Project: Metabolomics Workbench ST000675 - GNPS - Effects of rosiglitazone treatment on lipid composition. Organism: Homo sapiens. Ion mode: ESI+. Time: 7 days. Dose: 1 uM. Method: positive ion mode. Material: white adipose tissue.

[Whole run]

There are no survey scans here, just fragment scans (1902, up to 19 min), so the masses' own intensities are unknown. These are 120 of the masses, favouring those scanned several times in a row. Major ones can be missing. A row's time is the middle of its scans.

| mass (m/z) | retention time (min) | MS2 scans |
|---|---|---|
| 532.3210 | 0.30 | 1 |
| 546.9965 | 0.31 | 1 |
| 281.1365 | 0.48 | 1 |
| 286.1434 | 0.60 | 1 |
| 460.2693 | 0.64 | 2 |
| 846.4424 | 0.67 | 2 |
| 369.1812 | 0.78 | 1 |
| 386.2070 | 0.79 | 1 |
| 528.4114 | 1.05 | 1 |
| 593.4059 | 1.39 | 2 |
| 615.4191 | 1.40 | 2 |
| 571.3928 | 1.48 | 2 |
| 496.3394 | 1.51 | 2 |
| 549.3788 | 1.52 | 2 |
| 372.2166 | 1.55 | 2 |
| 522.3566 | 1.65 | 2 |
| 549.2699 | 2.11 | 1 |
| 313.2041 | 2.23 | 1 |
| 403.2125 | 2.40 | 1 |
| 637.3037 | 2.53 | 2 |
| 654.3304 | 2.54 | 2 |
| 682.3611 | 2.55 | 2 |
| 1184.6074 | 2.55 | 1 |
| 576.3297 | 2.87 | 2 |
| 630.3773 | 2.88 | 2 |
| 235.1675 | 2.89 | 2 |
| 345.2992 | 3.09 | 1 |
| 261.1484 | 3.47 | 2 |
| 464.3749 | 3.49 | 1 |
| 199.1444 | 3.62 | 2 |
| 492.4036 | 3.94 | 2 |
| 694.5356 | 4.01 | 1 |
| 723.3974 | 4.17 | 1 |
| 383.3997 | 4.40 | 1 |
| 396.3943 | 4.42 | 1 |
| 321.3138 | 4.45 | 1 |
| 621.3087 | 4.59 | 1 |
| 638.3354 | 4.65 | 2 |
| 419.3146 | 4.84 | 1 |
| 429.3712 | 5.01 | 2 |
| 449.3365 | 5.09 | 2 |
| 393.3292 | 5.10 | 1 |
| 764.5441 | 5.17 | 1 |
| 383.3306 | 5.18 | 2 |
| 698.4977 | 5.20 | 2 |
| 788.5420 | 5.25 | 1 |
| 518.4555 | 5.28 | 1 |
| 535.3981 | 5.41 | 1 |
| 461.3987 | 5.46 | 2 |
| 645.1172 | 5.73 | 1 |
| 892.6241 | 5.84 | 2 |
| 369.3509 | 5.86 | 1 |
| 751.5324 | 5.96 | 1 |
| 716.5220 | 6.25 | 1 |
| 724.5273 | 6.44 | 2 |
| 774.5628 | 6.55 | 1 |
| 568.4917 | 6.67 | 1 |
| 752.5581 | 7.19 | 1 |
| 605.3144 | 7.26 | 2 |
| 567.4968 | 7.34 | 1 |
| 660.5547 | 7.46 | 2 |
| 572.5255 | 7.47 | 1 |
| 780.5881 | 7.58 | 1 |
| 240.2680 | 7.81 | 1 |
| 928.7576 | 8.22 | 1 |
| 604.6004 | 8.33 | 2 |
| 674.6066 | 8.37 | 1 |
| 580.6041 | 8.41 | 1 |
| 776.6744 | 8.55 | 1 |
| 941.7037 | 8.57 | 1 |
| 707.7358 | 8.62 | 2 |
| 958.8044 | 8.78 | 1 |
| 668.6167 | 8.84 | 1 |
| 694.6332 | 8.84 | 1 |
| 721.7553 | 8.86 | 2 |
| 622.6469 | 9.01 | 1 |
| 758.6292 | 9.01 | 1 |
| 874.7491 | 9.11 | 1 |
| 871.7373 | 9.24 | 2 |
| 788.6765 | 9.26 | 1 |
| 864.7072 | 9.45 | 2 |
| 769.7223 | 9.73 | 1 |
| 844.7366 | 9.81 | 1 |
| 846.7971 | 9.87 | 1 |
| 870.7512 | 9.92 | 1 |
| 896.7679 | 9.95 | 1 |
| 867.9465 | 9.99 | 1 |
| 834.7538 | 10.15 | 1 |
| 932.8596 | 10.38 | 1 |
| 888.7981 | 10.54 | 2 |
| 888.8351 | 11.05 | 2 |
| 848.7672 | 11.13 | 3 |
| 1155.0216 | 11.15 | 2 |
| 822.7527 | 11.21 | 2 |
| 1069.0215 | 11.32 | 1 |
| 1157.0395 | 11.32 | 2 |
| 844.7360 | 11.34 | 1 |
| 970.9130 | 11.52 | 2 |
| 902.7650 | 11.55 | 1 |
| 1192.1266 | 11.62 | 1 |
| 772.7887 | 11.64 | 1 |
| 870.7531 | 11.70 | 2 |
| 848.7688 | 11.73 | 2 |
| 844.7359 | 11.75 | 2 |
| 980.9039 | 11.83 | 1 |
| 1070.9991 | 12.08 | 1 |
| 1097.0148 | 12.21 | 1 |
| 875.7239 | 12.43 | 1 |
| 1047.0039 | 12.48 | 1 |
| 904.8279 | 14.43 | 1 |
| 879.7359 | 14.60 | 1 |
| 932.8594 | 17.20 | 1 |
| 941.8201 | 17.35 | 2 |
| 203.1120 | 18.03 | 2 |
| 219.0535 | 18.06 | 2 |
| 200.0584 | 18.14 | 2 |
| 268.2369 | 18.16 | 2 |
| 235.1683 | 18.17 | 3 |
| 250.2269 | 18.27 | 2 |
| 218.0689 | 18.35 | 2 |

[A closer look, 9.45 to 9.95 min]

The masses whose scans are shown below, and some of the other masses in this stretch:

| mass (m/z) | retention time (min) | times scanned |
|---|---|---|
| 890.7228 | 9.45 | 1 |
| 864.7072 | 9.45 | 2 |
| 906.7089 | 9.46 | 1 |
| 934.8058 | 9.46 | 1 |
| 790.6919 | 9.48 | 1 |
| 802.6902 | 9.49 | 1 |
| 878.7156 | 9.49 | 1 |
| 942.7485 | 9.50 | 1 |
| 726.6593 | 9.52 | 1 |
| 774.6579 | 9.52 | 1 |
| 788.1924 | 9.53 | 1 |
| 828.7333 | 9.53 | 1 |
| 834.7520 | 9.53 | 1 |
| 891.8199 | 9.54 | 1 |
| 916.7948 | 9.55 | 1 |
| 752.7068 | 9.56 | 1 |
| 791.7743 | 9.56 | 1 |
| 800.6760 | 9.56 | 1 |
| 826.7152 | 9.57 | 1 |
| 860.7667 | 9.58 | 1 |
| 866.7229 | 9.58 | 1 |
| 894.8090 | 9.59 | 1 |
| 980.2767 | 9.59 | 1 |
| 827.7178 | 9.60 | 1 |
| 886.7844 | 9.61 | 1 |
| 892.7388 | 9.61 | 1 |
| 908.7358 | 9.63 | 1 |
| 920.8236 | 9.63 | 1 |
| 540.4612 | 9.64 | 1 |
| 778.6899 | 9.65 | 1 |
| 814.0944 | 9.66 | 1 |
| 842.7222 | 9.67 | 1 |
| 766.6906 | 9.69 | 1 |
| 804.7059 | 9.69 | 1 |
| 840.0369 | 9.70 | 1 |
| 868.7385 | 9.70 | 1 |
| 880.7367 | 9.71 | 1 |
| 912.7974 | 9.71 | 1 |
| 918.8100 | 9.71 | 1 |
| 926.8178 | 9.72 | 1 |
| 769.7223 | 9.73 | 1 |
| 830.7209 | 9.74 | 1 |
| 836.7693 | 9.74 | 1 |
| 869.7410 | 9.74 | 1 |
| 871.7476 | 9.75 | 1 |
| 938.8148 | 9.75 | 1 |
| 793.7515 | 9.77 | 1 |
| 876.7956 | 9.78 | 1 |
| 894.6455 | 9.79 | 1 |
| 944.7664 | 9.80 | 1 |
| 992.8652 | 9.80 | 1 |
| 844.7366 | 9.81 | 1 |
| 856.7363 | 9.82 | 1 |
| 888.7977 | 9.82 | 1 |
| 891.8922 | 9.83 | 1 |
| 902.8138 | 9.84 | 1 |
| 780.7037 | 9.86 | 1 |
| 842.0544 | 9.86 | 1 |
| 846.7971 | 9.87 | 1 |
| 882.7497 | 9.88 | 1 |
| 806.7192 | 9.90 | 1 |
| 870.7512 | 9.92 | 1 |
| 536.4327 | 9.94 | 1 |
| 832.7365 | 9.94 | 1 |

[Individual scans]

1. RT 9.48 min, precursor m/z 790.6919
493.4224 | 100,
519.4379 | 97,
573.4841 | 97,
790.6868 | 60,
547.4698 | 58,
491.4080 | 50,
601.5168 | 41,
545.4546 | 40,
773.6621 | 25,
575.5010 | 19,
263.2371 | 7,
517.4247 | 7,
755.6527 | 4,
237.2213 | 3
Lipid: TG 46:3 (C49H88O6, [M+NH4]+).
Assigned peaks:
- 790.6868 C49H92NO6+ (precursor)
- 773.6621 C49H89O6+ (NH3 lost)
- 755.6527 C49H87O5+ (H2O + NH3 lost)
- 601.5168 C39H69O4+
- 575.5010 C37H67O4+
- 547.4698 C35H63O4+
- 545.4546 C35H61O4+
- 517.4247 C33H57O4+
- 491.4080 C31H55O4+
- 263.2371 C18H31O+

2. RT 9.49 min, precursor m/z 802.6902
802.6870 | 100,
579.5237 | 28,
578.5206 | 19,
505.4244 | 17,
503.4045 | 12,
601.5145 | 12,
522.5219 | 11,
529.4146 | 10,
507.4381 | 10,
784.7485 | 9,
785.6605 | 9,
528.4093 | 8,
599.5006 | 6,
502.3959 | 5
Level 4: C50H92NO6+.
Assigned peaks:
- 802.6870 C50H92NO6+ (precursor)
- 599.5006 C39H67O4+
- 529.4146 C33H55NO4+•
- 505.4244 C32H57O4+

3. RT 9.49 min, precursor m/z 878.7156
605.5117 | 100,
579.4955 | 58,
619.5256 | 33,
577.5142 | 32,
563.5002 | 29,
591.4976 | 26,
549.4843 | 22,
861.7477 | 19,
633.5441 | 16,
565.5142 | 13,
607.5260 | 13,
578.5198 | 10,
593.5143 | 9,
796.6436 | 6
Tentative composition C56H96NO6+.
Assigned peaks:
- 796.6436 C50H86NO6+ (C6H10 lost)
- 633.5441 C40H73O5+
- 605.5117 C38H69O5+
- 593.5143 C37H69O5+
- 591.4976 C37H67O5+
- 579.4955 C36H67O5+

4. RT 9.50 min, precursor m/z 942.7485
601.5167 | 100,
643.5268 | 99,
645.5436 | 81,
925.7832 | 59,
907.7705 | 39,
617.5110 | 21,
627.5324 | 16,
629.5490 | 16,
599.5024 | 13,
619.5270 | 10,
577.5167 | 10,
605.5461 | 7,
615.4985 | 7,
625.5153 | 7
Tentative composition C61H98NO6+.

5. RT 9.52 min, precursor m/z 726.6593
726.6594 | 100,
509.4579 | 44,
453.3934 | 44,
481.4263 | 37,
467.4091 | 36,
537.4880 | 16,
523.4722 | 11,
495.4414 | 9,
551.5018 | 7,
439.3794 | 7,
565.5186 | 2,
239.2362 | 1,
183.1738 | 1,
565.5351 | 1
Lipid: TG 41:0 (C44H84O6, [M+NH4]+). Sum composition; the individual chains are not resolved.
Assigned peaks:
- 726.6594 C44H88NO6+ (precursor)
- 565.5186 C36H69O4+
- 551.5018 C35H67O4+
- 537.4880 C34H65O4+
- 523.4722 C33H63O4+
- 509.4579 C32H61O4+
- 495.4414 C31H59O4+
- 481.4263 C30H57O4+
- 467.4091 C29H55O4+
- 453.3934 C28H53O4+
- 439.3794 C27H51O4+

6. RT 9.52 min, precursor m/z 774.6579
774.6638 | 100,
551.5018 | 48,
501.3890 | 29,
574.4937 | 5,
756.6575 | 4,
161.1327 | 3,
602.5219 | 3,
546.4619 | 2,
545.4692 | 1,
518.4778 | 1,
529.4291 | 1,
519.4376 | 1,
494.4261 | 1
Ion C48H88NO6+, likely [M+NH4]+ of C48H84O6; structure open. Class: Glycerolipids.
Assigned peaks:
- 774.6638 C48H88NO6+ (precursor)
- 551.5018 C35H67O4+
- 161.1327 C12H17+

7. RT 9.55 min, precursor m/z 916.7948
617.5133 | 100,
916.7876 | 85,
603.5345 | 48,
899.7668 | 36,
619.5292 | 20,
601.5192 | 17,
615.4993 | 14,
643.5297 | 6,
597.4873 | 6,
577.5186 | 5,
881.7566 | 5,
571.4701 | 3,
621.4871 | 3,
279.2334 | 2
Best formula C57H102O7 as [M+NH4]+; not identified further.
Assigned peaks:
- 899.7668 C57H103O7+ (NH3 lost)
- 881.7566 C57H101O6+ (H2O + NH3 lost)
- 643.5297 C41H71O5+
- 619.5292 C39H71O5+
- 617.5133 C39H69O5+
- 615.4993 C39H67O5+
- 603.5345 C39H71O4+
- 601.5192 C39H69O4+
- 577.5186 C37H69O4+

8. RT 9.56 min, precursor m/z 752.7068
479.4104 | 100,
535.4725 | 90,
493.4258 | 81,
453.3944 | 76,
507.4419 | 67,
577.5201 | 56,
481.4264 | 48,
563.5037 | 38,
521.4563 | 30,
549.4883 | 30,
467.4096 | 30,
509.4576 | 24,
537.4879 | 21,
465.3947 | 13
Composition C47H94NO5+; not identified further. Much of the strong signal is not assigned to this ion.

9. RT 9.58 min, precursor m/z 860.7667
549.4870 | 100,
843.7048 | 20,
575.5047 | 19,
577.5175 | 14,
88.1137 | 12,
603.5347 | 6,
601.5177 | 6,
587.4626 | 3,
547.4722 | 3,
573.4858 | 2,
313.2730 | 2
Ion C54H102NO6+, likely [M+NH4]+ of C54H98O6; structure open.
Assigned peaks:
- 603.5347 C39H71O4+
- 601.5177 C39H69O4+
- 577.5175 C37H69O4+
- 575.5047 C37H67O4+
- 549.4870 C35H65O4+

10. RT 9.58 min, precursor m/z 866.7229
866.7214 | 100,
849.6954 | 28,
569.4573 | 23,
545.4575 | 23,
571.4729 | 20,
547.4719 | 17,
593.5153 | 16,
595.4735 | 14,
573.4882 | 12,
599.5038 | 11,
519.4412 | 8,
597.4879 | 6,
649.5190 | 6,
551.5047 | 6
[M+NH4]+ of TG 52:7, C55H92O6 (rule-based lipid annotation).
Assigned peaks:
- 866.7214 C55H96NO6+ (precursor)
- 849.6954 C55H93O6+ (NH3 lost)
- 649.5190 C43H69O4+
- 599.5038 C39H67O4+
- 597.4879 C39H65O4+
- 595.4735 C39H63O4+
- 593.5153 C37H69O5+
- 573.4882 C37H65O4+
- 571.4729 C37H63O4+
- 569.4573 C37H61O4+
- 551.5047 C35H67O4+
- 547.4719 C35H63O4+
- 545.4575 C35H61O4+
- 519.4412 C33H59O4+

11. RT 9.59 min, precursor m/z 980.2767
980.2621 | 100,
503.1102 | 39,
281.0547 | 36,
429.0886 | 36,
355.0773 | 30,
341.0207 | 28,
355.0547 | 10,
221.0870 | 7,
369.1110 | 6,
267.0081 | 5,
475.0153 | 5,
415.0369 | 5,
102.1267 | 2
Likely siloxane background ion.

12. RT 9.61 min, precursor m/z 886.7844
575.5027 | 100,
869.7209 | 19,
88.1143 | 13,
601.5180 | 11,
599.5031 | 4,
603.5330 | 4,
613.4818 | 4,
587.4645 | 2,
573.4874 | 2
Composition C56H104NO6+; not identified further. Class: Glycerolipids.
Assigned peaks:
- 601.5180 C39H69O4+
- 599.5031 C39H67O4+
- 575.5027 C37H67O4+

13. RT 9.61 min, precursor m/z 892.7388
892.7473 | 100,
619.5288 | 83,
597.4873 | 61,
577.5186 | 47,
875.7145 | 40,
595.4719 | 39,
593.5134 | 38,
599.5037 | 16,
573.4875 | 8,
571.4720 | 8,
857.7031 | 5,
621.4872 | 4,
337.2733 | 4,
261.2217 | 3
[M+NH4]+ of TG 54:8, C57H94O6 (rule-based lipid annotation).
Assigned peaks:
- 892.7473 C57H98NO6+ (precursor)
- 875.7145 C57H95O6+ (NH3 lost)
- 857.7031 C57H93O5+ (H2O + NH3 lost)
- 621.4872 C41H65O4+
- 619.5288 C39H71O5+
- 599.5037 C39H67O4+
- 597.4873 C39H65O4+
- 595.4719 C39H63O4+
- 593.5134 C37H69O5+
- 577.5186 C37H69O4+
- 573.4875 C37H65O4+
- 571.4720 C37H63O4+
- 337.2733 C21H37O3+
- 261.2217 C18H29O+

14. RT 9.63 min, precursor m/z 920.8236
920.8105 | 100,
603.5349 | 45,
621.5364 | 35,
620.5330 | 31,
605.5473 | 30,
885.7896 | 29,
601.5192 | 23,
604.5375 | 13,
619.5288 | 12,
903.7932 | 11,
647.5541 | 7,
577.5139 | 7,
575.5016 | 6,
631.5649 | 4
Composition C57H110NO7+; not identified further.
Assigned peaks:
- 885.7896 C57H105O6+ (H2O + NH3 lost)
- 647.5541 C40H73NO5+•
- 631.5649 C41H75O4+
- 621.5364 C38H71NO5+•
- 619.5288 C39H71O5+
- 603.5349 C39H71O4+
- 575.5016 C37H67O4+

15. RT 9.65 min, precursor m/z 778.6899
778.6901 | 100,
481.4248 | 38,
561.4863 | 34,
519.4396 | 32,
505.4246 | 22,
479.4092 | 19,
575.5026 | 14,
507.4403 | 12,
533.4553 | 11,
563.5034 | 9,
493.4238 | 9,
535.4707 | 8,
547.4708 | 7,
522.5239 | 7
Lipid: TG 45:2 (C48H88O6, [M+NH4]+).
Assigned peaks:
- 778.6901 C48H92NO6+ (precursor)
- 575.5026 C37H67O4+
- 563.5034 C36H67O4+
- 561.4863 C36H65O4+
- 547.4708 C35H63O4+
- 535.4707 C34H63O4+
- 533.4553 C34H61O4+
- 522.5239 C34H68NO2+
- 519.4396 C33H59O4+
- 507.4403 C32H59O4+
- 505.4246 C32H57O4+
- 493.4238 C31H57O4+
- 481.4248 C30H57O4+
- 479.4092 C30H55O4+

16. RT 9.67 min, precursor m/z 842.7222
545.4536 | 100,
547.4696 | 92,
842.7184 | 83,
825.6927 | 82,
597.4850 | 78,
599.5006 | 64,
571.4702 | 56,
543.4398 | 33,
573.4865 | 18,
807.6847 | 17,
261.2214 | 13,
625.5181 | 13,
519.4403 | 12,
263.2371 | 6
[M+NH4]+ of TG 50:5, C53H92O6 (rule-based lipid annotation).
Assigned peaks:
- 842.7184 C53H96NO6+ (precursor)
- 825.6927 C53H93O6+ (NH3 lost)
- 807.6847 C53H91O5+ (H2O + NH3 lost)
- 625.5181 C41H69O4+
- 599.5006 C39H67O4+
- 597.4850 C39H65O4+
- 573.4865 C37H65O4+
- 571.4702 C37H63O4+
- 547.4696 C35H63O4+
- 543.4398 C35H59O4+
- 519.4403 C33H59O4+
- 263.2371 C18H31O+
- 261.2214 C18H29O+

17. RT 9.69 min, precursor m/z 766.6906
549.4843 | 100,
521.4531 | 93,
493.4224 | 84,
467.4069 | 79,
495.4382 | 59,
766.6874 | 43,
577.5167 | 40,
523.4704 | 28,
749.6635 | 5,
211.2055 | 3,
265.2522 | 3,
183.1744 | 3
Lipid: TG 44:1 (C47H88O6, [M+NH4]+).
Assigned peaks:
- 766.6874 C47H92NO6+ (precursor)
- 749.6635 C47H89O6+ (NH3 lost)
- 577.5167 C37H69O4+
- 523.4704 C33H63O4+

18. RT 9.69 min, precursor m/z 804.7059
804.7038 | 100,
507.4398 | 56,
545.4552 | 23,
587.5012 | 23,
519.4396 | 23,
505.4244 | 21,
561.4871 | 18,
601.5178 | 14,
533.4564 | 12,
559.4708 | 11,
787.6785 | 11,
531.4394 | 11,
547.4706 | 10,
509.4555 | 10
triacylglycerol; TG 47:3; C50H90O6; [M+NH4]+. Sum composition; the individual chains are not resolved.
Assigned peaks:
- 804.7038 C50H94NO6+ (precursor)
- 787.6785 C50H91O6+ (NH3 lost)
- 601.5178 C39H69O4+
- 587.5012 C38H67O4+
- 561.4871 C36H65O4+
- 559.4708 C36H63O4+
- 547.4706 C35H63O4+
- 545.4552 C35H61O4+
- 533.4564 C34H61O4+
- 531.4394 C34H59O4+
- 519.4396 C33H59O4+
- 509.4555 C32H61O4+
- 507.4398 C32H59O4+
- 505.4244 C32H57O4+

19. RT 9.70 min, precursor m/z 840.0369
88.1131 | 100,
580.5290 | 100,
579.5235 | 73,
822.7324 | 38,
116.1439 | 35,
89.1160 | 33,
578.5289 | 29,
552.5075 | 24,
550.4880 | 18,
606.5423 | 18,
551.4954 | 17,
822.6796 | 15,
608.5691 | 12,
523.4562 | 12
Fragments with one fitting formula: 116.1439 C7H18N+, 88.1131 C5H14N+.

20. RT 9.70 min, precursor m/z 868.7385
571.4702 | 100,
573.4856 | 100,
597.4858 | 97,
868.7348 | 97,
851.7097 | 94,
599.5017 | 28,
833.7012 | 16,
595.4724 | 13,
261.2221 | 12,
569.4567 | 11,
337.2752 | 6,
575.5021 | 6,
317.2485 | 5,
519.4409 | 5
triacylglycerol; TG 52:6; C55H94O6; [M+NH4]+.
Assigned peaks:
- 868.7348 C55H98NO6+ (precursor)
- 851.7097 C55H95O6+ (NH3 lost)
- 833.7012 C55H93O5+ (H2O + NH3 lost)
- 599.5017 C39H67O4+
- 597.4858 C39H65O4+
- 595.4724 C39H63O4+
- 575.5021 C37H67O4+
- 573.4856 C37H65O4+
- 571.4702 C37H63O4+
- 569.4567 C37H61O4+
- 519.4409 C33H59O4+
- 337.2752 C21H37O3+
- 317.2485 C21H33O2+
- 261.2221 C18H29O+

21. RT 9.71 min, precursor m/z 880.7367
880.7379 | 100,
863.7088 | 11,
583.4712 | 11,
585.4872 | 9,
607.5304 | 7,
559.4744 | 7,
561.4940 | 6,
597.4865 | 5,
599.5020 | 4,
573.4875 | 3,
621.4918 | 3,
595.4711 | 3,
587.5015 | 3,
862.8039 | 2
Composition C56H98NO6+; not identified further.
Assigned peaks:
- 880.7379 C56H98NO6+ (precursor)
- 863.7088 C56H95O6+ (NH3 lost)
- 621.4918 C41H65O4+
- 607.5304 C38H71O5+
- 599.5020 C39H67O4+
- 597.4865 C39H65O4+
- 595.4711 C39H63O4+
- 587.5015 C38H67O4+
- 585.4872 C38H65O4+
- 583.4712 C38H63O4+
- 573.4875 C37H65O4+
- 559.4744 C36H63O4+

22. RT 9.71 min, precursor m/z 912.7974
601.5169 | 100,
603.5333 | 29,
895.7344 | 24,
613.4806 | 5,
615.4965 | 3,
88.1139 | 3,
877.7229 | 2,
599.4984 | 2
Ion C58H106NO6+, likely [M+NH4]+ of C58H102O6; structure open.
Assigned peaks:
- 613.4806 C39H65O5+
- 603.5333 C39H71O4+
- 601.5169 C39H69O4+

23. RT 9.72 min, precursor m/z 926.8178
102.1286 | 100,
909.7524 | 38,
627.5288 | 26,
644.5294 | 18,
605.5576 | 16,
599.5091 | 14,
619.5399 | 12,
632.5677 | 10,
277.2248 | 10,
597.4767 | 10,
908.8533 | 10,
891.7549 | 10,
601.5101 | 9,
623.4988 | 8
Tentative composition C59H108NO6+.
Assigned peaks:
- 644.5294 C40H70NO5+
- 605.5576 C42H71NO+•
- 599.5091 C39H67O4+
- 597.4767 C38H63NO4+•

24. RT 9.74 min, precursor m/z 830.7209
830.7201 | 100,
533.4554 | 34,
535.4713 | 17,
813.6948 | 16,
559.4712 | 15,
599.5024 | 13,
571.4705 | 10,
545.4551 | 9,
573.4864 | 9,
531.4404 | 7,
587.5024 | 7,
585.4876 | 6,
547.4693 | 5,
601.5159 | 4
triacylglycerol; TG 49:4; C52H92O6; [M+NH4]+.
Assigned peaks:
- 830.7201 C52H96NO6+ (precursor)
- 813.6948 C52H93O6+ (NH3 lost)
- 599.5024 C39H67O4+
- 587.5024 C38H67O4+
- 585.4876 C38H65O4+
- 573.4864 C37H65O4+
- 571.4705 C37H63O4+
- 559.4712 C36H63O4+
- 545.4551 C35H61O4+
- 535.4713 C34H63O4+
- 533.4554 C34H61O4+
- 531.4404 C34H59O4+

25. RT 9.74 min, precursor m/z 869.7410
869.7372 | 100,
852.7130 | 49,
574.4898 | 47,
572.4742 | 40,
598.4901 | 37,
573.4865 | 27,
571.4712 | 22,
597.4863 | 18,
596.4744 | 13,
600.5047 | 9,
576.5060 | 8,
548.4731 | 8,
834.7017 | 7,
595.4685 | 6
Composition C55H98NO6+; not identified further. The selected precursor is its M+1 isotope peak.

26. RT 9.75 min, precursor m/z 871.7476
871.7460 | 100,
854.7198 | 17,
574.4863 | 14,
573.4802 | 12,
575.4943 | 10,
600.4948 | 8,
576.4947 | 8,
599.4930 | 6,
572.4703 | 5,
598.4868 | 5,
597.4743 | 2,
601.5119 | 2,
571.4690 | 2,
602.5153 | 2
Composition C54H99N2O6+; not identified further. Another ion of the same compound would help confirm this.
Assigned peaks:
- 871.7460 C54H99N2O6+ (precursor)
- 854.7198 C54H96NO6+ (NH3 lost)
- 602.5153 C38H68NO4+
- 601.5119 C38H67NO4+•
- 599.4930 C38H65NO4+•
- 598.4868 C38H64NO4+
- 597.4743 C38H63NO4+•
- 575.4943 C36H65NO4+•
- 574.4863 C36H64NO4+
- 573.4802 C36H63NO4+•
- 572.4703 C36H62NO4+
- 571.4690 C32H63N2O6+

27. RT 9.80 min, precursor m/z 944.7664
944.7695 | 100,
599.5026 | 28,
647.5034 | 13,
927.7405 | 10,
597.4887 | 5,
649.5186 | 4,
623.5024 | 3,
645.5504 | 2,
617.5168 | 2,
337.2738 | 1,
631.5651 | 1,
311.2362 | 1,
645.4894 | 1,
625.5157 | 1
Level 3: TG 58:10 | C61H98O6 | [M+NH4]+. Only the total of carbons and double bonds is known.
Assigned peaks:
- 944.7695 C61H102NO6+ (precursor)
- 927.7405 C61H99O6+ (NH3 lost)
- 649.5186 C43H69O4+
- 647.5034 C43H67O4+
- 631.5651 C41H75O4+
- 623.5024 C41H67O4+
- 617.5168 C39H69O5+
- 599.5026 C39H67O4+
- 597.4887 C39H65O4+
- 337.2738 C21H37O3+
- 311.2362 C22H31O+

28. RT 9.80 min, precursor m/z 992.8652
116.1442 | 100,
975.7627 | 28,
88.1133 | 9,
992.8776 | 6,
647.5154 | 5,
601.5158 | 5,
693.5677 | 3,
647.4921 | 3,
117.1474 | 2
Tentative composition C64H114NO6+.

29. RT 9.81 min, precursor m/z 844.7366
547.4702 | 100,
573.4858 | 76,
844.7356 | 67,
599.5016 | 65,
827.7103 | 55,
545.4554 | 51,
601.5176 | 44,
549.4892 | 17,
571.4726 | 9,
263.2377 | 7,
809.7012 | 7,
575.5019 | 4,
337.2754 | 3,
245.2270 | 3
Lipid: TG 50:4 (C53H94O6, [M+NH4]+). Sum composition; the individual chains are not resolved.
Assigned peaks:
- 844.7356 C53H98NO6+ (precursor)
- 827.7103 C53H95O6+ (NH3 lost)
- 809.7012 C53H93O5+ (H2O + NH3 lost)
- 601.5176 C39H69O4+
- 599.5016 C39H67O4+
- 575.5019 C37H67O4+
- 573.4858 C37H65O4+
- 571.4726 C37H63O4+
- 549.4892 C35H65O4+
- 547.4702 C35H63O4+
- 545.4554 C35H61O4+
- 263.2377 C18H31O+

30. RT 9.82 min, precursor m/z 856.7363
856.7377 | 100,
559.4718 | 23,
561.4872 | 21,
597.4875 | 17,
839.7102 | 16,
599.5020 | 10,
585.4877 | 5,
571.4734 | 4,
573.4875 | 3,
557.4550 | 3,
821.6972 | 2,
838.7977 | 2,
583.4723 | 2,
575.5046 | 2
triacylglycerol; TG 51:5; C54H94O6; [M+NH4]+.
Assigned peaks:
- 856.7377 C54H98NO6+ (precursor)
- 839.7102 C54H95O6+ (NH3 lost)
- 599.5020 C39H67O4+
- 597.4875 C39H65O4+
- 585.4877 C38H65O4+
- 583.4723 C38H63O4+
- 575.5046 C37H67O4+
- 573.4875 C37H65O4+
- 571.4734 C37H63O4+
- 561.4872 C36H65O4+
- 559.4718 C36H63O4+
- 557.4550 C36H61O4+

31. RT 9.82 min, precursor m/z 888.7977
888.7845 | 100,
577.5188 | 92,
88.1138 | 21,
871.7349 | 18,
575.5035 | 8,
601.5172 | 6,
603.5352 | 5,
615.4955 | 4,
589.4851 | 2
Ion C56H106NO6+, likely [M+NH4]+ of C56H102O6; structure open.
Assigned peaks:
- 603.5352 C39H71O4+
- 601.5172 C39H69O4+
- 577.5188 C37H69O4+
- 575.5035 C37H67O4+

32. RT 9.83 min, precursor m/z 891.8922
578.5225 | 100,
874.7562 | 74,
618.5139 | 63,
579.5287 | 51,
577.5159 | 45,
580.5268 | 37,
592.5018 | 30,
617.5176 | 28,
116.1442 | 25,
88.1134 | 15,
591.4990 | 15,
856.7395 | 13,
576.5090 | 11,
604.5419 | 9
Fragments with one fitting formula: 116.1442 C7H18N+, 88.1134 C5H14N+.

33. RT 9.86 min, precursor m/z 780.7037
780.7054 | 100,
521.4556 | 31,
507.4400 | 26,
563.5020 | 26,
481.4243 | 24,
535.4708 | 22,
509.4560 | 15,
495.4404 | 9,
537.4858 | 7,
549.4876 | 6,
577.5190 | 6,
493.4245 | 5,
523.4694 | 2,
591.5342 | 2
Level 3: TG 45:1 | C48H90O6 | [M+NH4]+.
Assigned peaks:
- 780.7054 C48H94NO6+ (precursor)
- 591.5342 C38H71O4+
- 577.5190 C37H69O4+
- 563.5020 C36H67O4+
- 549.4876 C35H65O4+
- 537.4858 C34H65O4+
- 535.4708 C34H63O4+
- 521.4556 C33H61O4+
- 509.4560 C32H61O4+
- 507.4400 C32H59O4+
- 495.4404 C31H59O4+
- 493.4245 C31H57O4+
- 481.4243 C30H57O4+

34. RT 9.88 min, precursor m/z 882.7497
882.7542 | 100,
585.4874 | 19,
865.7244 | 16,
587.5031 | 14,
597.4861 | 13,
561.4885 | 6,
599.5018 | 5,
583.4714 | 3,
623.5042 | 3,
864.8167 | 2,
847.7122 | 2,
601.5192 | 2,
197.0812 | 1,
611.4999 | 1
triacylglycerol; TG 53:6; C56H96O6; [M+NH4]+.
Assigned peaks:
- 882.7542 C56H100NO6+ (precursor)
- 865.7244 C56H97O6+ (NH3 lost)
- 623.5042 C41H67O4+
- 601.5192 C39H69O4+
- 599.5018 C39H67O4+
- 597.4861 C39H65O4+
- 587.5031 C38H67O4+
- 585.4874 C38H65O4+
- 583.4714 C38H63O4+
- 561.4885 C36H65O4+
- 197.0812 C10H13O4+

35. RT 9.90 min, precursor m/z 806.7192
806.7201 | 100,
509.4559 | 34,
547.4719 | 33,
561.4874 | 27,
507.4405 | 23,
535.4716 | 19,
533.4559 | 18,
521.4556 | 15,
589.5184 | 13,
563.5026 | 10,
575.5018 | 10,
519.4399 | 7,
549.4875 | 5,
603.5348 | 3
triacylglycerol; TG 47:2; C50H92O6; [M+NH4]+. Sum composition; the individual chains are not resolved.
Assigned peaks:
- 806.7201 C50H96NO6+ (precursor)
- 603.5348 C39H71O4+
- 589.5184 C38H69O4+
- 575.5018 C37H67O4+
- 563.5026 C36H67O4+
- 561.4874 C36H65O4+
- 549.4875 C35H65O4+
- 547.4719 C35H63O4+
- 535.4716 C34H63O4+
- 533.4559 C34H61O4+
- 521.4556 C33H61O4+
- 519.4399 C33H59O4+
- 509.4559 C32H61O4+
- 507.4405 C32H59O4+

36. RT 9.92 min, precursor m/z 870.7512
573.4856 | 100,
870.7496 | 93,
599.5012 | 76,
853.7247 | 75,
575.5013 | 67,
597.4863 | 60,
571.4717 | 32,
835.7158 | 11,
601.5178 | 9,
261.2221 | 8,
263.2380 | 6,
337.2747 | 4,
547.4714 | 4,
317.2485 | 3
Lipid: TG 52:5 (C55H96O6, [M+NH4]+).
Assigned peaks:
- 870.7496 C55H100NO6+ (precursor)
- 853.7247 C55H97O6+ (NH3 lost)
- 835.7158 C55H95O5+ (H2O + NH3 lost)
- 601.5178 C39H69O4+
- 599.5012 C39H67O4+
- 597.4863 C39H65O4+
- 575.5013 C37H67O4+
- 573.4856 C37H65O4+
- 571.4717 C37H63O4+
- 337.2747 C21H37O3+
- 263.2380 C18H31O+
- 261.2221 C18H29O+

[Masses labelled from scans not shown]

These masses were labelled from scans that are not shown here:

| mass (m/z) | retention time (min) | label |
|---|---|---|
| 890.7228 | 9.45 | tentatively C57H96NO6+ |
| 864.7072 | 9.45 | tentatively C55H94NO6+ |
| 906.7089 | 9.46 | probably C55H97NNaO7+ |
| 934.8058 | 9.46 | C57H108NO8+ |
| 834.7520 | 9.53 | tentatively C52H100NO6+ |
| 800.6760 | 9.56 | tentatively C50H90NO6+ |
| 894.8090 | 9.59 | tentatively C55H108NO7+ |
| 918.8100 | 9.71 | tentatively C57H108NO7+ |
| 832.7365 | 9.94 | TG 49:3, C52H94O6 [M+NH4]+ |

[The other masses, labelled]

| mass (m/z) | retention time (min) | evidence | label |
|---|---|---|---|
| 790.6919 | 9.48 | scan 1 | TG 46:3, C49H88O6 [M+NH4]+ |
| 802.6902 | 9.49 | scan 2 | C50H92NO6+ |
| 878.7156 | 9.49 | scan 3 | tentatively C56H96NO6+ |
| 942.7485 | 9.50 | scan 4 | perhaps an isotope peak of C61H98NO6+ |
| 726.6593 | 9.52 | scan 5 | TG 41:0, C44H84O6 [M+NH4]+ |
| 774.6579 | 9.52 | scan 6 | probably C48H84O6 [M+NH4]+ |
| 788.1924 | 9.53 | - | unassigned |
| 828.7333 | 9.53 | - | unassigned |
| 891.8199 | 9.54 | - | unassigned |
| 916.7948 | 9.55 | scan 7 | probably C57H102O7 [M+NH4]+ |
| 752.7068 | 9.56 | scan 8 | probably C47H94NO5+ (the spectrum may be mixed) |
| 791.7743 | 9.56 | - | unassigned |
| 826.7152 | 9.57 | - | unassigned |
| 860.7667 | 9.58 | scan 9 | probably C54H98O6 [M+NH4]+ |
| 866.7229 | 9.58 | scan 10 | TG 52:7, C55H92O6 [M+NH4]+ |
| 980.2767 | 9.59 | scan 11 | probably a siloxane background ion |
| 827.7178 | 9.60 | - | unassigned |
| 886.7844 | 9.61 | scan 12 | C56H104NO6+ |
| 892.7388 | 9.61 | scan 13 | TG 54:8, C57H94O6 [M+NH4]+ |
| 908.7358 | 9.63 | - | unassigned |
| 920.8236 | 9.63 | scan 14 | C57H110NO7+ |
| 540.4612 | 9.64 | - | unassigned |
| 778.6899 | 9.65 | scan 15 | TG 45:2, C48H88O6 [M+NH4]+ |
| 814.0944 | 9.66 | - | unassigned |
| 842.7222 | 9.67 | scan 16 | TG 50:5, C53H92O6 [M+NH4]+ |
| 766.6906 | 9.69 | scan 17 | TG 44:1, C47H88O6 [M+NH4]+ |
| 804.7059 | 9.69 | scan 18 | TG 47:3, C50H90O6 [M+NH4]+ |
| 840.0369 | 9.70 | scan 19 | unassigned |
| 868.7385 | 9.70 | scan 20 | TG 52:6, C55H94O6 [M+NH4]+ |
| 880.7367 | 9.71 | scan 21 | C56H98NO6+ |
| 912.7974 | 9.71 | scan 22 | probably C58H102O6 [M+NH4]+ |
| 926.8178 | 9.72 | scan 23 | tentatively C59H108NO6+ |
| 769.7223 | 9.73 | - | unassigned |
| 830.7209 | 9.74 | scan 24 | TG 49:4, C52H92O6 [M+NH4]+ |
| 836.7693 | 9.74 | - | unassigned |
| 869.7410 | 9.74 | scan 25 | perhaps an isotope peak of C55H98NO6+ |
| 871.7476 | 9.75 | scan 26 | probably C54H99N2O6+ |
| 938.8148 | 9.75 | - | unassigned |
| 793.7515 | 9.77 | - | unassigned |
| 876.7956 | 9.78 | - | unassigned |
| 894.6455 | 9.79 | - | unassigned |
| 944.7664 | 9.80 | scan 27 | TG 58:10, C61H98O6 [M+NH4]+ |
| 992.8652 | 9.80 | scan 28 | tentatively C64H114NO6+ |
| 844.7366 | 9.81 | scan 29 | TG 50:4, C53H94O6 [M+NH4]+ |
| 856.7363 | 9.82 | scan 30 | TG 51:5, C54H94O6 [M+NH4]+ |
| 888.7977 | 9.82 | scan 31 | probably C56H102O6 [M+NH4]+ |
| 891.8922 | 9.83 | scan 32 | unassigned |
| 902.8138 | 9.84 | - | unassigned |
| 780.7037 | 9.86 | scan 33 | TG 45:1, C48H90O6 [M+NH4]+ |
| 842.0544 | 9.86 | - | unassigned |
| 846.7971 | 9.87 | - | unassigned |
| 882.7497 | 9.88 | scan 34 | TG 53:6, C56H96O6 [M+NH4]+ |
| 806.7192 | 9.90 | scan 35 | TG 47:2, C50H92O6 [M+NH4]+ |
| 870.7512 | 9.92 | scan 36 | TG 52:5, C55H96O6 [M+NH4]+ |
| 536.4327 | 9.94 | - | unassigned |